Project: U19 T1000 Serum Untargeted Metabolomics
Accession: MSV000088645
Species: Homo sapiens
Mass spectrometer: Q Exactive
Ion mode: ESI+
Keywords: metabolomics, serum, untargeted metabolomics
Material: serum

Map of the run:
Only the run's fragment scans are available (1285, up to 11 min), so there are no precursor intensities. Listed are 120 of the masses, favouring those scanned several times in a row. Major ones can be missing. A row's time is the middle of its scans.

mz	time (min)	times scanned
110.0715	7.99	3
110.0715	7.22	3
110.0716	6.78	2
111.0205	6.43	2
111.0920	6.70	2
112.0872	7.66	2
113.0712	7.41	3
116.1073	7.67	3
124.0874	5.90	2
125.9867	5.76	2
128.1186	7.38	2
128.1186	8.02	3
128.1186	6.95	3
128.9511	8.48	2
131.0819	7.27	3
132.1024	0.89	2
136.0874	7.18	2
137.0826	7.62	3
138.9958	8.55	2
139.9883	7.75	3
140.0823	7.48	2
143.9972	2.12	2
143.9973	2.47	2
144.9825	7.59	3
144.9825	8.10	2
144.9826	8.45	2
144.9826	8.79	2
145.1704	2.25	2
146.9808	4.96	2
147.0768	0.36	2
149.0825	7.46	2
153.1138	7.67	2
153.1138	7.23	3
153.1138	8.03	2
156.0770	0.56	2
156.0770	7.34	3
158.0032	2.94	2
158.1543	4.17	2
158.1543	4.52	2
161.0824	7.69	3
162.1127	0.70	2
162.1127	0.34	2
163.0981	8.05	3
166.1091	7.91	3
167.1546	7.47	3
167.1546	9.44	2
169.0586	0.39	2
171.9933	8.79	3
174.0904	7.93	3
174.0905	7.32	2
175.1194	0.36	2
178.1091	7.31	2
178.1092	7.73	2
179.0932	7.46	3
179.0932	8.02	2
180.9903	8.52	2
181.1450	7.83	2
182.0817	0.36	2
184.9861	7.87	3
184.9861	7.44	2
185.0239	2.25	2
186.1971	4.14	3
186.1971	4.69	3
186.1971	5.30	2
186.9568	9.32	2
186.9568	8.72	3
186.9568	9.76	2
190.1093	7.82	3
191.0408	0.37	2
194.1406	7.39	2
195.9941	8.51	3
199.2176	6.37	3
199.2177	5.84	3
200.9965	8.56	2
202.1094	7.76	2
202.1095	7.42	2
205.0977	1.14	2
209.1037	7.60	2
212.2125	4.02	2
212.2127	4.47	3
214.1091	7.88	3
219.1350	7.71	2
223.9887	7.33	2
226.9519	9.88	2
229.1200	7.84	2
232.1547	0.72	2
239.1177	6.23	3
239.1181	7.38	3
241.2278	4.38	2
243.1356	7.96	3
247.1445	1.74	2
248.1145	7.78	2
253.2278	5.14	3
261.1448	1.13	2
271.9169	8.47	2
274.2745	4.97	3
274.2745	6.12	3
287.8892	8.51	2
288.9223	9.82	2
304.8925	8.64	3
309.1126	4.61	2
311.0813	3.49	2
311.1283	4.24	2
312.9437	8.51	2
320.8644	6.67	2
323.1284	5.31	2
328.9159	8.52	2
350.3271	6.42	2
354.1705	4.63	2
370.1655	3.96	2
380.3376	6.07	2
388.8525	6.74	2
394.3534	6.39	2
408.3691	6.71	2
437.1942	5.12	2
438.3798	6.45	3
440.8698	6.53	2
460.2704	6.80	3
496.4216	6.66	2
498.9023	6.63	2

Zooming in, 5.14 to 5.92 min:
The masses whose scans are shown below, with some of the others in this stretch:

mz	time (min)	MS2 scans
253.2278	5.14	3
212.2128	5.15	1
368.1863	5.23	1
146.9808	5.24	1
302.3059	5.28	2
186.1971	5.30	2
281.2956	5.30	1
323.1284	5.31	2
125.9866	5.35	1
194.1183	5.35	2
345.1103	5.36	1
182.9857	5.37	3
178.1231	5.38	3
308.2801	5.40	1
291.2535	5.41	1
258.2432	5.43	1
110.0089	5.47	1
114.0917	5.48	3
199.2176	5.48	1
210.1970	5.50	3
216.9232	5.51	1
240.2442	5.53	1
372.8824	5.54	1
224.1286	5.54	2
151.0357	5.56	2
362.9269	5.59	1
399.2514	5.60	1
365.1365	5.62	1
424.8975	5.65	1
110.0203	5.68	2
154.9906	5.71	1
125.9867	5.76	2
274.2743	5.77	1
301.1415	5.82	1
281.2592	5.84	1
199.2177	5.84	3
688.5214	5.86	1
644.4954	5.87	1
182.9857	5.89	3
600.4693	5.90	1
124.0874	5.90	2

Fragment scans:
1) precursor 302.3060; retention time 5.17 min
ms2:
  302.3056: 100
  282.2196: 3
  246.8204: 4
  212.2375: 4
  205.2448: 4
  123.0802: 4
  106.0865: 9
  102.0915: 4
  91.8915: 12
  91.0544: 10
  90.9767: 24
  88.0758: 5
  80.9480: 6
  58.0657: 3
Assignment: Ion formula probably C18H40NO2+.

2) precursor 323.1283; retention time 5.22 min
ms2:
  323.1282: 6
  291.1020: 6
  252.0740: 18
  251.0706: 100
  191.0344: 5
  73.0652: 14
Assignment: Putatively Pyranocoumarin (C20H18O4, [M+H]+): c12c(c3ccccc3oc1=O)OC(C)(OC)CC2c1ccccc1.
Peak formulas, by exact mass:
- 73.0652 C4H9O+
- 191.0344 C10H7O4+ loss of C10H12
- 251.0706 C16H11O3+ loss of C4H8O
- 291.1020 C19H15O3+ loss of CH4O
- 323.1282 C20H19O4+ (precursor)

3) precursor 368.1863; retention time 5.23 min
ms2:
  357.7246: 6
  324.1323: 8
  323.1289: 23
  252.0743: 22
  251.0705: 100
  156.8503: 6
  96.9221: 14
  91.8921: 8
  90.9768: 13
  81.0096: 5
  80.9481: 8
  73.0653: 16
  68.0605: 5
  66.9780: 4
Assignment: Ion formula probably C22H26NO4+.
Peak formulas, by exact mass:
- 73.0653 C4H9O+
- 251.0705 C16H11O3+ loss of C6H15NO
- 323.1289 C20H19O4+ loss of C2H7N

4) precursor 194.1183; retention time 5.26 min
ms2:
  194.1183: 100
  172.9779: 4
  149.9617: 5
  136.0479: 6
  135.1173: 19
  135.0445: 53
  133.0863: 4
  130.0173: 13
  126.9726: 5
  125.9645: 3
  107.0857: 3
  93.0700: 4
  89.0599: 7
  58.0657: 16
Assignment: Ion formula probably C11H16NO2+.
Possible structures (probability):
- (3-carboxyphenyl)methyl-trimethylazanium, C[N+](C)(C)Cc1cccc(C(=O)O)c1 as [M]+: 34%
- (4-carboxyphenyl)methyl-trimethylazanium, C[N+](C)(C)Cc1ccc(C(=O)O)cc1 as [M]+: 12%
- 1,3-Benzodioxolylbutanamine, CCC(N)Cc1ccc2c(c1)OCO2 as [M+H]+: 5%
- other: 49%
Peak formulas, by exact mass:
- 58.0657 C3H8N+ loss of C8H8O2
- 93.0700 C7H9+ loss of C4H7NO2
- 107.0857 C8H11+ loss of C3H5NO2
- 135.0445 C8H7O2+ loss of C3H9N
- 135.1173 C10H15+ loss of CHNO2
- 194.1183 C11H16NO2+ (precursor)

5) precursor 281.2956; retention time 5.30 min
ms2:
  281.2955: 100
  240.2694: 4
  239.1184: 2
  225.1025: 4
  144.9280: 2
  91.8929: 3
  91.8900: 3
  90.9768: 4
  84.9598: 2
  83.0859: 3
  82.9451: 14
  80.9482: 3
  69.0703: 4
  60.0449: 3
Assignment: Small ions: 83.0859 C6H11+, 69.0703 C5H9+, 60.0449 C2H6NO+.

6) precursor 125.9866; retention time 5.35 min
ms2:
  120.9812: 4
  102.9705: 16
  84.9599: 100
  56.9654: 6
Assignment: Probably not a sample metabolite as such: calcium adduct ion, CaC3H4NO2+.

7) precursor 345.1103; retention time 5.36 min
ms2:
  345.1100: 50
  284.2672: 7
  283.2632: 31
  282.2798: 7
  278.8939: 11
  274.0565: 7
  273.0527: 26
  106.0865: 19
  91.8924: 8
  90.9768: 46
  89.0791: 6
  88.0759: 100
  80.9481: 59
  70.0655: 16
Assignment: Appears at about the same time as scan 2, and together they fit one molecule, C20H18O4, as [M+H]+ there and [M+Na]+ here. From this scan alone: Small ions: 106.0865 C4H12NO2+, 88.0759 C4H10NO+, 70.0655 C4H8N+. Often a marker: 70.0655 (proline immonium); isomers are possible.

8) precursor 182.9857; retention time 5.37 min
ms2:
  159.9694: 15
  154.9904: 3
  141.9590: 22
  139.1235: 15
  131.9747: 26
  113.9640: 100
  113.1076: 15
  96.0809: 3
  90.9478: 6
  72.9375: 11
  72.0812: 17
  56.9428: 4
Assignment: Reads as inorganic or metal-containing ion.

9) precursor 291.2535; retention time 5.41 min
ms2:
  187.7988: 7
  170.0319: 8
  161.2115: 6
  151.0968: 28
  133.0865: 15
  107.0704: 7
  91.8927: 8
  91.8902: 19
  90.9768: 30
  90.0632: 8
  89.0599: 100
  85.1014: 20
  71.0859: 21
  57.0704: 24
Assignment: Likely 2-[2-(2-decoxyethoxy)ethoxy]ethanol, CCCCCCCCCCOCCOCCOCCO or a close isomer (C16H34O4, [M+H]+). Class: Organooxygen compounds.
Peak formulas, by exact mass:
- 57.0704 C4H9+
- 71.0859 C5H11+
- 85.1014 C6H13+
- 107.0704 C4H11O3+ loss of C12H24O
- 151.0968 C6H15O4+ loss of C10H20

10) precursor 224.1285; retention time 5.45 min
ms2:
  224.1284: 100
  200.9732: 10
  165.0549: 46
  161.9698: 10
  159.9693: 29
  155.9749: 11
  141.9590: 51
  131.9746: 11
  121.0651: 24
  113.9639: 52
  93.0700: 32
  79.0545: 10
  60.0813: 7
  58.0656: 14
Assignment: The ion is C12H18NO3+.

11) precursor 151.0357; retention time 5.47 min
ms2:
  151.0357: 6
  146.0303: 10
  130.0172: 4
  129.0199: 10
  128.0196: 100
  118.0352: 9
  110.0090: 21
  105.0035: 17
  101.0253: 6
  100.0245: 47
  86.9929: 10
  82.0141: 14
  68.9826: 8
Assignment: Probably not a sample metabolite as such: magnesium adduct ion, MgC5H7N2O2+.

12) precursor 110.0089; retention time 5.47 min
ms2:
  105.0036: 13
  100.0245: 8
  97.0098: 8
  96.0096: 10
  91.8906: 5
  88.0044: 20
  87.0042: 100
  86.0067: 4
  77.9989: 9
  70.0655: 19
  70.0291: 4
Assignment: Probably not a sample metabolite as such: magnesium adduct ion, MgC3H4NO2+.

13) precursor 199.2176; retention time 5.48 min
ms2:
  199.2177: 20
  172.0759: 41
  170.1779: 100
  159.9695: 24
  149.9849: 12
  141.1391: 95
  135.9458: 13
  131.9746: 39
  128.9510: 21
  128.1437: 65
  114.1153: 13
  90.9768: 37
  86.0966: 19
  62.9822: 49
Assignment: Candidate ion formulas, none certain: C12H27N2+ 0.20. Small ions: 141.1391 C8H17N2+, 128.1437 C8H18N+, 86.0966 C5H12N+. Often a marker: 86.0966 (leucine or isoleucine immonium); isomers are possible.

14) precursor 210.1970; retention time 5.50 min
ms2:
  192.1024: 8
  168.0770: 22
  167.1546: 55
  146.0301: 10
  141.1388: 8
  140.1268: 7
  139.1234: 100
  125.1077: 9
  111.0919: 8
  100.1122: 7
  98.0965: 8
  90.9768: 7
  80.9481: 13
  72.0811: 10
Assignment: Ion formula probably C12H24N3+.
Peak formulas, by exact mass:
- 72.0811 C4H10N+ loss of C8H14N2
- 98.0965 C6H12N+ loss of C6H12N2
- 100.1122 C6H14N+ loss of C6H10N2
- 111.0919 C6H11N2+ loss of C6H13N
- 125.1077 C7H13N2+ loss of C5H11N
- 139.1234 C8H15N2+ loss of C4H9N
- 141.1388 C8H17N2+ loss of C4H7N
- 167.1546 C10H19N2+ loss of C2H5N

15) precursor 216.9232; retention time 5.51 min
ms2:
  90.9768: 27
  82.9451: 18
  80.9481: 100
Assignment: Probably not a sample metabolite as such: salt cluster ion, C2O2ClF3Na3+.

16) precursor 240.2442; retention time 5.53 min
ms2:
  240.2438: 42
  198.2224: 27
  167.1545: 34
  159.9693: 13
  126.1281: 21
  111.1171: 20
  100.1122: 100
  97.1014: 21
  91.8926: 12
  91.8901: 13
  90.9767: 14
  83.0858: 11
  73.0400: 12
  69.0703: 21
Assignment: C14H30N3+; most likely C14H29N3 as [M+H]+. No structure assigned.
Peak formulas, by exact mass:
- 69.0703 C5H9+ loss of C9H21N3
- 83.0858 C6H11+ loss of C8H19N3
- 97.1014 C7H13+ loss of C7H17N3
- 100.1122 C6H14N+ loss of C8H16N2
- 111.1171 C8H15+ loss of C6H15N3
- 126.1281 C8H16N+ loss of C6H14N2
- 167.1545 C10H19N2+ loss of C4H11N
- 198.2224 C13H28N+ loss of CH2N2
- 240.2438 C14H30N3+ (precursor)

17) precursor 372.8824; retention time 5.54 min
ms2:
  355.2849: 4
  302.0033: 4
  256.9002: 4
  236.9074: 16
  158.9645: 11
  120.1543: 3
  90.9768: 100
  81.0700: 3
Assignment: Reads as inorganic or metal-containing ion.

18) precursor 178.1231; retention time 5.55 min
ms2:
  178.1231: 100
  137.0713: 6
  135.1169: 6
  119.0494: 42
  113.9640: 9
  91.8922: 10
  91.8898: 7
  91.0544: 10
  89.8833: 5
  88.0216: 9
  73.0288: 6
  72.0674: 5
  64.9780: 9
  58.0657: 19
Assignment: The ion is C11H16NO+. A better scan would help confirm this.
Possible structures for C11H16NO [M]+ (probability):
- (2-formylphenyl)methyl-trimethylazanium, C[N+](C)(C)Cc1ccccc1C=O: 17%
- [(E)-2-(4-hydroxyphenyl)ethenyl]-trimethylazanium, C[N+](C)(C)C=Cc1ccc(O)cc1: 8%
- (3-formylphenyl)methyl-trimethylazanium, C[N+](C)(C)Cc1cccc(C=O)c1: 4%
- trimethyl(phenacyl)azanium, C[N+](C)(C)CC(=O)c1ccccc1: 4%
- other: 67%
Peak formulas, by exact mass:
- 58.0657 C3H8N+ loss of C8H8O
- 91.0544 C7H7+ loss of C4H9NO
- 119.0494 C8H7O+ loss of C3H9N
- 135.1169 C10H15+ loss of HNCO
- 178.1231 C11H16NO+ (precursor)

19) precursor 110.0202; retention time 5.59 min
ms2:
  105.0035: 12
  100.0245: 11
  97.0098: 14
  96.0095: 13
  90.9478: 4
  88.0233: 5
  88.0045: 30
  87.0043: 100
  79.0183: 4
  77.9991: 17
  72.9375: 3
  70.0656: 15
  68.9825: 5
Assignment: Reads as inorganic or metal-containing ion.

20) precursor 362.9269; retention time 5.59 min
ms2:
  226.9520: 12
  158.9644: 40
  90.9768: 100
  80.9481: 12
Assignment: Reads as salt cluster ion.

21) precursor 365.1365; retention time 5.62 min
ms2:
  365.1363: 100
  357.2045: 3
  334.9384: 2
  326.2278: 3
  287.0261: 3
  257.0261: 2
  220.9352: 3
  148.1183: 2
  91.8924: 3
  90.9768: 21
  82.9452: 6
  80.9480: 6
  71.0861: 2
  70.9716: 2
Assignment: Ion formula probably C20H22NaO5+. This ion alone may not settle the call.

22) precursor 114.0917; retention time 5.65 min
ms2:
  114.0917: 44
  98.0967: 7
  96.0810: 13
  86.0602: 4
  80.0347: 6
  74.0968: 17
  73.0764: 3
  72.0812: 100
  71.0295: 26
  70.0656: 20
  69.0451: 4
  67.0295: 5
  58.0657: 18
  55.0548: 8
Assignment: C6H12NO+; most likely C6H11NO as [M+H]+. No structure assigned.
Possible structures for C6H11NO [M+H]+ (probability):
- 3-iminohexan-2-one, CCCC(=N)C(C)=O: 8%
- 2-Acetylpyrrolidine, CC(=O)C1CCCN1: 5%
- 5-iminohexan-2-one, CC(=N)CCC(C)=O: 3%
- other: 84%
Peak formulas, by exact mass:
- 55.0548 C4H7+ loss of C2H5NO
- 58.0657 C3H8N+ loss of C3H4O
- 70.0656 C4H8N+ loss of C2H4O
- 72.0812 C4H10N+ loss of C2H2O
- 86.0602 C4H8NO+ loss of C2H4
- 96.0810 C6H10N+ loss of H2O
- 114.0917 C6H12NO+ (precursor)

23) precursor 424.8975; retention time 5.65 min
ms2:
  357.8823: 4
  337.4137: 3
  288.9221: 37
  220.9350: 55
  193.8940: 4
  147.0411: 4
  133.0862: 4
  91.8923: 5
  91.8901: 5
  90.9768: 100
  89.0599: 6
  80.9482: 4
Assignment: Reads as inorganic or metal-containing ion. A better scan would help confirm this.

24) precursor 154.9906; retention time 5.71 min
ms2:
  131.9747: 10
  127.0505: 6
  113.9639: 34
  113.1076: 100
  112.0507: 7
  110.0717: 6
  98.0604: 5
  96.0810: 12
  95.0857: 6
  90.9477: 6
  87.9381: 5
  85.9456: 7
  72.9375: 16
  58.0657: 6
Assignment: Reads as inorganic or metal-containing ion.

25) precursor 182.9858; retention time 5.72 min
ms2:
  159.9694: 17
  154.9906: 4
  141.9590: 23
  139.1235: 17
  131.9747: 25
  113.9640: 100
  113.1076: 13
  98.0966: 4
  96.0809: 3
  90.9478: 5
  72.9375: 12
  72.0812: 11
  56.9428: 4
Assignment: Reads as inorganic or metal-containing ion.

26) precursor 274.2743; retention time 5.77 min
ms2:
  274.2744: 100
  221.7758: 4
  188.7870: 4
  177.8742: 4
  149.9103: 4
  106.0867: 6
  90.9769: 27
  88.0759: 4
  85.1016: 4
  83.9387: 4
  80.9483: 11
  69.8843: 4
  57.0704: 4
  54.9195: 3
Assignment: Ion formula probably C16H36NO2+.

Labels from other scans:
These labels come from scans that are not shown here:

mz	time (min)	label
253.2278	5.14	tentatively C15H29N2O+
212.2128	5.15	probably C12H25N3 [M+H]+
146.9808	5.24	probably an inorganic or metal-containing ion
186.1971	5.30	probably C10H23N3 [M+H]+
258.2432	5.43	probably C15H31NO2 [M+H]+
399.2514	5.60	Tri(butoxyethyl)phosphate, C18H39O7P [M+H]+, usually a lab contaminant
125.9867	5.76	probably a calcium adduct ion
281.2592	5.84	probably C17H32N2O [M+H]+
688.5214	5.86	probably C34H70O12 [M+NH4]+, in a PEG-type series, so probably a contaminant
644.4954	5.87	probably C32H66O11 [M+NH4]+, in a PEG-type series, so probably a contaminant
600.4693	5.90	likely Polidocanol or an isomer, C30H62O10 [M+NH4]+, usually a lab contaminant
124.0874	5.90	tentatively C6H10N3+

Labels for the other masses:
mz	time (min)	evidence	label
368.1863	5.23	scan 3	tentatively C22H26NO4+
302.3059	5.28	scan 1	tentatively C18H40NO2+
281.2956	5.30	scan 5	unlabelled
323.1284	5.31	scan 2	putatively Pyranocoumarin, C20H18O4 [M+H]+
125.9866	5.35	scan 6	probably a calcium adduct ion
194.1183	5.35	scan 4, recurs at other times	tentatively C11H16NO2+ (perhaps background, or a peak's tail)
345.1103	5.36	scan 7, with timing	probably [M+Na]+ of the molecule that gives 323.1284 (putatively Pyranocoumarin)
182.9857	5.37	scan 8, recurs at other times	probably an inorganic or metal-containing ion (perhaps background, or a peak's tail)
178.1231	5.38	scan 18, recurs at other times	probably C11H16NO+ (perhaps background, or a peak's tail)
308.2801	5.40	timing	probably [M+NH4]+ of the molecule that gives 291.2535 (likely 2-[2-(2-decoxyethoxy)ethoxy]ethanol or an isomer), usually a lab contaminant
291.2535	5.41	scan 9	likely 2-[2-(2-decoxyethoxy)ethoxy]ethanol or an isomer, C16H34O4 [M+H]+, usually a lab contaminant
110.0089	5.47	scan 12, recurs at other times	probably a magnesium adduct ion (perhaps background, or a peak's tail)
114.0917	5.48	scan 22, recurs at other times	probably C6H11NO [M+H]+ (perhaps background, or a peak's tail)
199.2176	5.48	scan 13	unlabelled
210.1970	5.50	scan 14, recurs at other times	tentatively C12H24N3+ (perhaps background, or a peak's tail)
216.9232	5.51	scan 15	probably a salt cluster ion
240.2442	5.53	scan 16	probably C14H29N3 [M+H]+
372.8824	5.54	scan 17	probably an inorganic or metal-containing ion
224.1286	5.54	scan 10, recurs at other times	probably C12H18NO3+ (perhaps background, or a peak's tail)
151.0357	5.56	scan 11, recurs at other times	probably a magnesium adduct ion (perhaps background, or a peak's tail)
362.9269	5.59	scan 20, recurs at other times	probably a salt cluster ion (perhaps background, or a peak's tail)
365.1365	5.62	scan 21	tentatively C20H22NaO5+
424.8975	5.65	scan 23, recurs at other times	probably an inorganic or metal-containing ion (perhaps background, or a peak's tail)
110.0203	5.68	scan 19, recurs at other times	probably an inorganic or metal-containing ion (perhaps background, or a peak's tail)
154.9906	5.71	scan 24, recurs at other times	probably an inorganic or metal-containing ion (perhaps background, or a peak's tail)
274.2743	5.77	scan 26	tentatively C16H36NO2+
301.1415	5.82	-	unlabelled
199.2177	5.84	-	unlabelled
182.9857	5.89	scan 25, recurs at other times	probably an inorganic or metal-containing ion (perhaps background, or a peak's tail)

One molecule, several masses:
- At 5.31 min, 2 masses probably come from one molecule, putatively Pyranocoumarin (C20H18O4): 323.1284 [M+H]+ and 345.1103 [M+Na]+.
- At 5.41 min, 2 masses probably come from one molecule, likely 2-[2-(2-decoxyethoxy)ethoxy]ethanol or an isomer (C16H34O4), usually a lab contaminant: 291.2535 [M+H]+ and 308.2801 [M+NH4]+.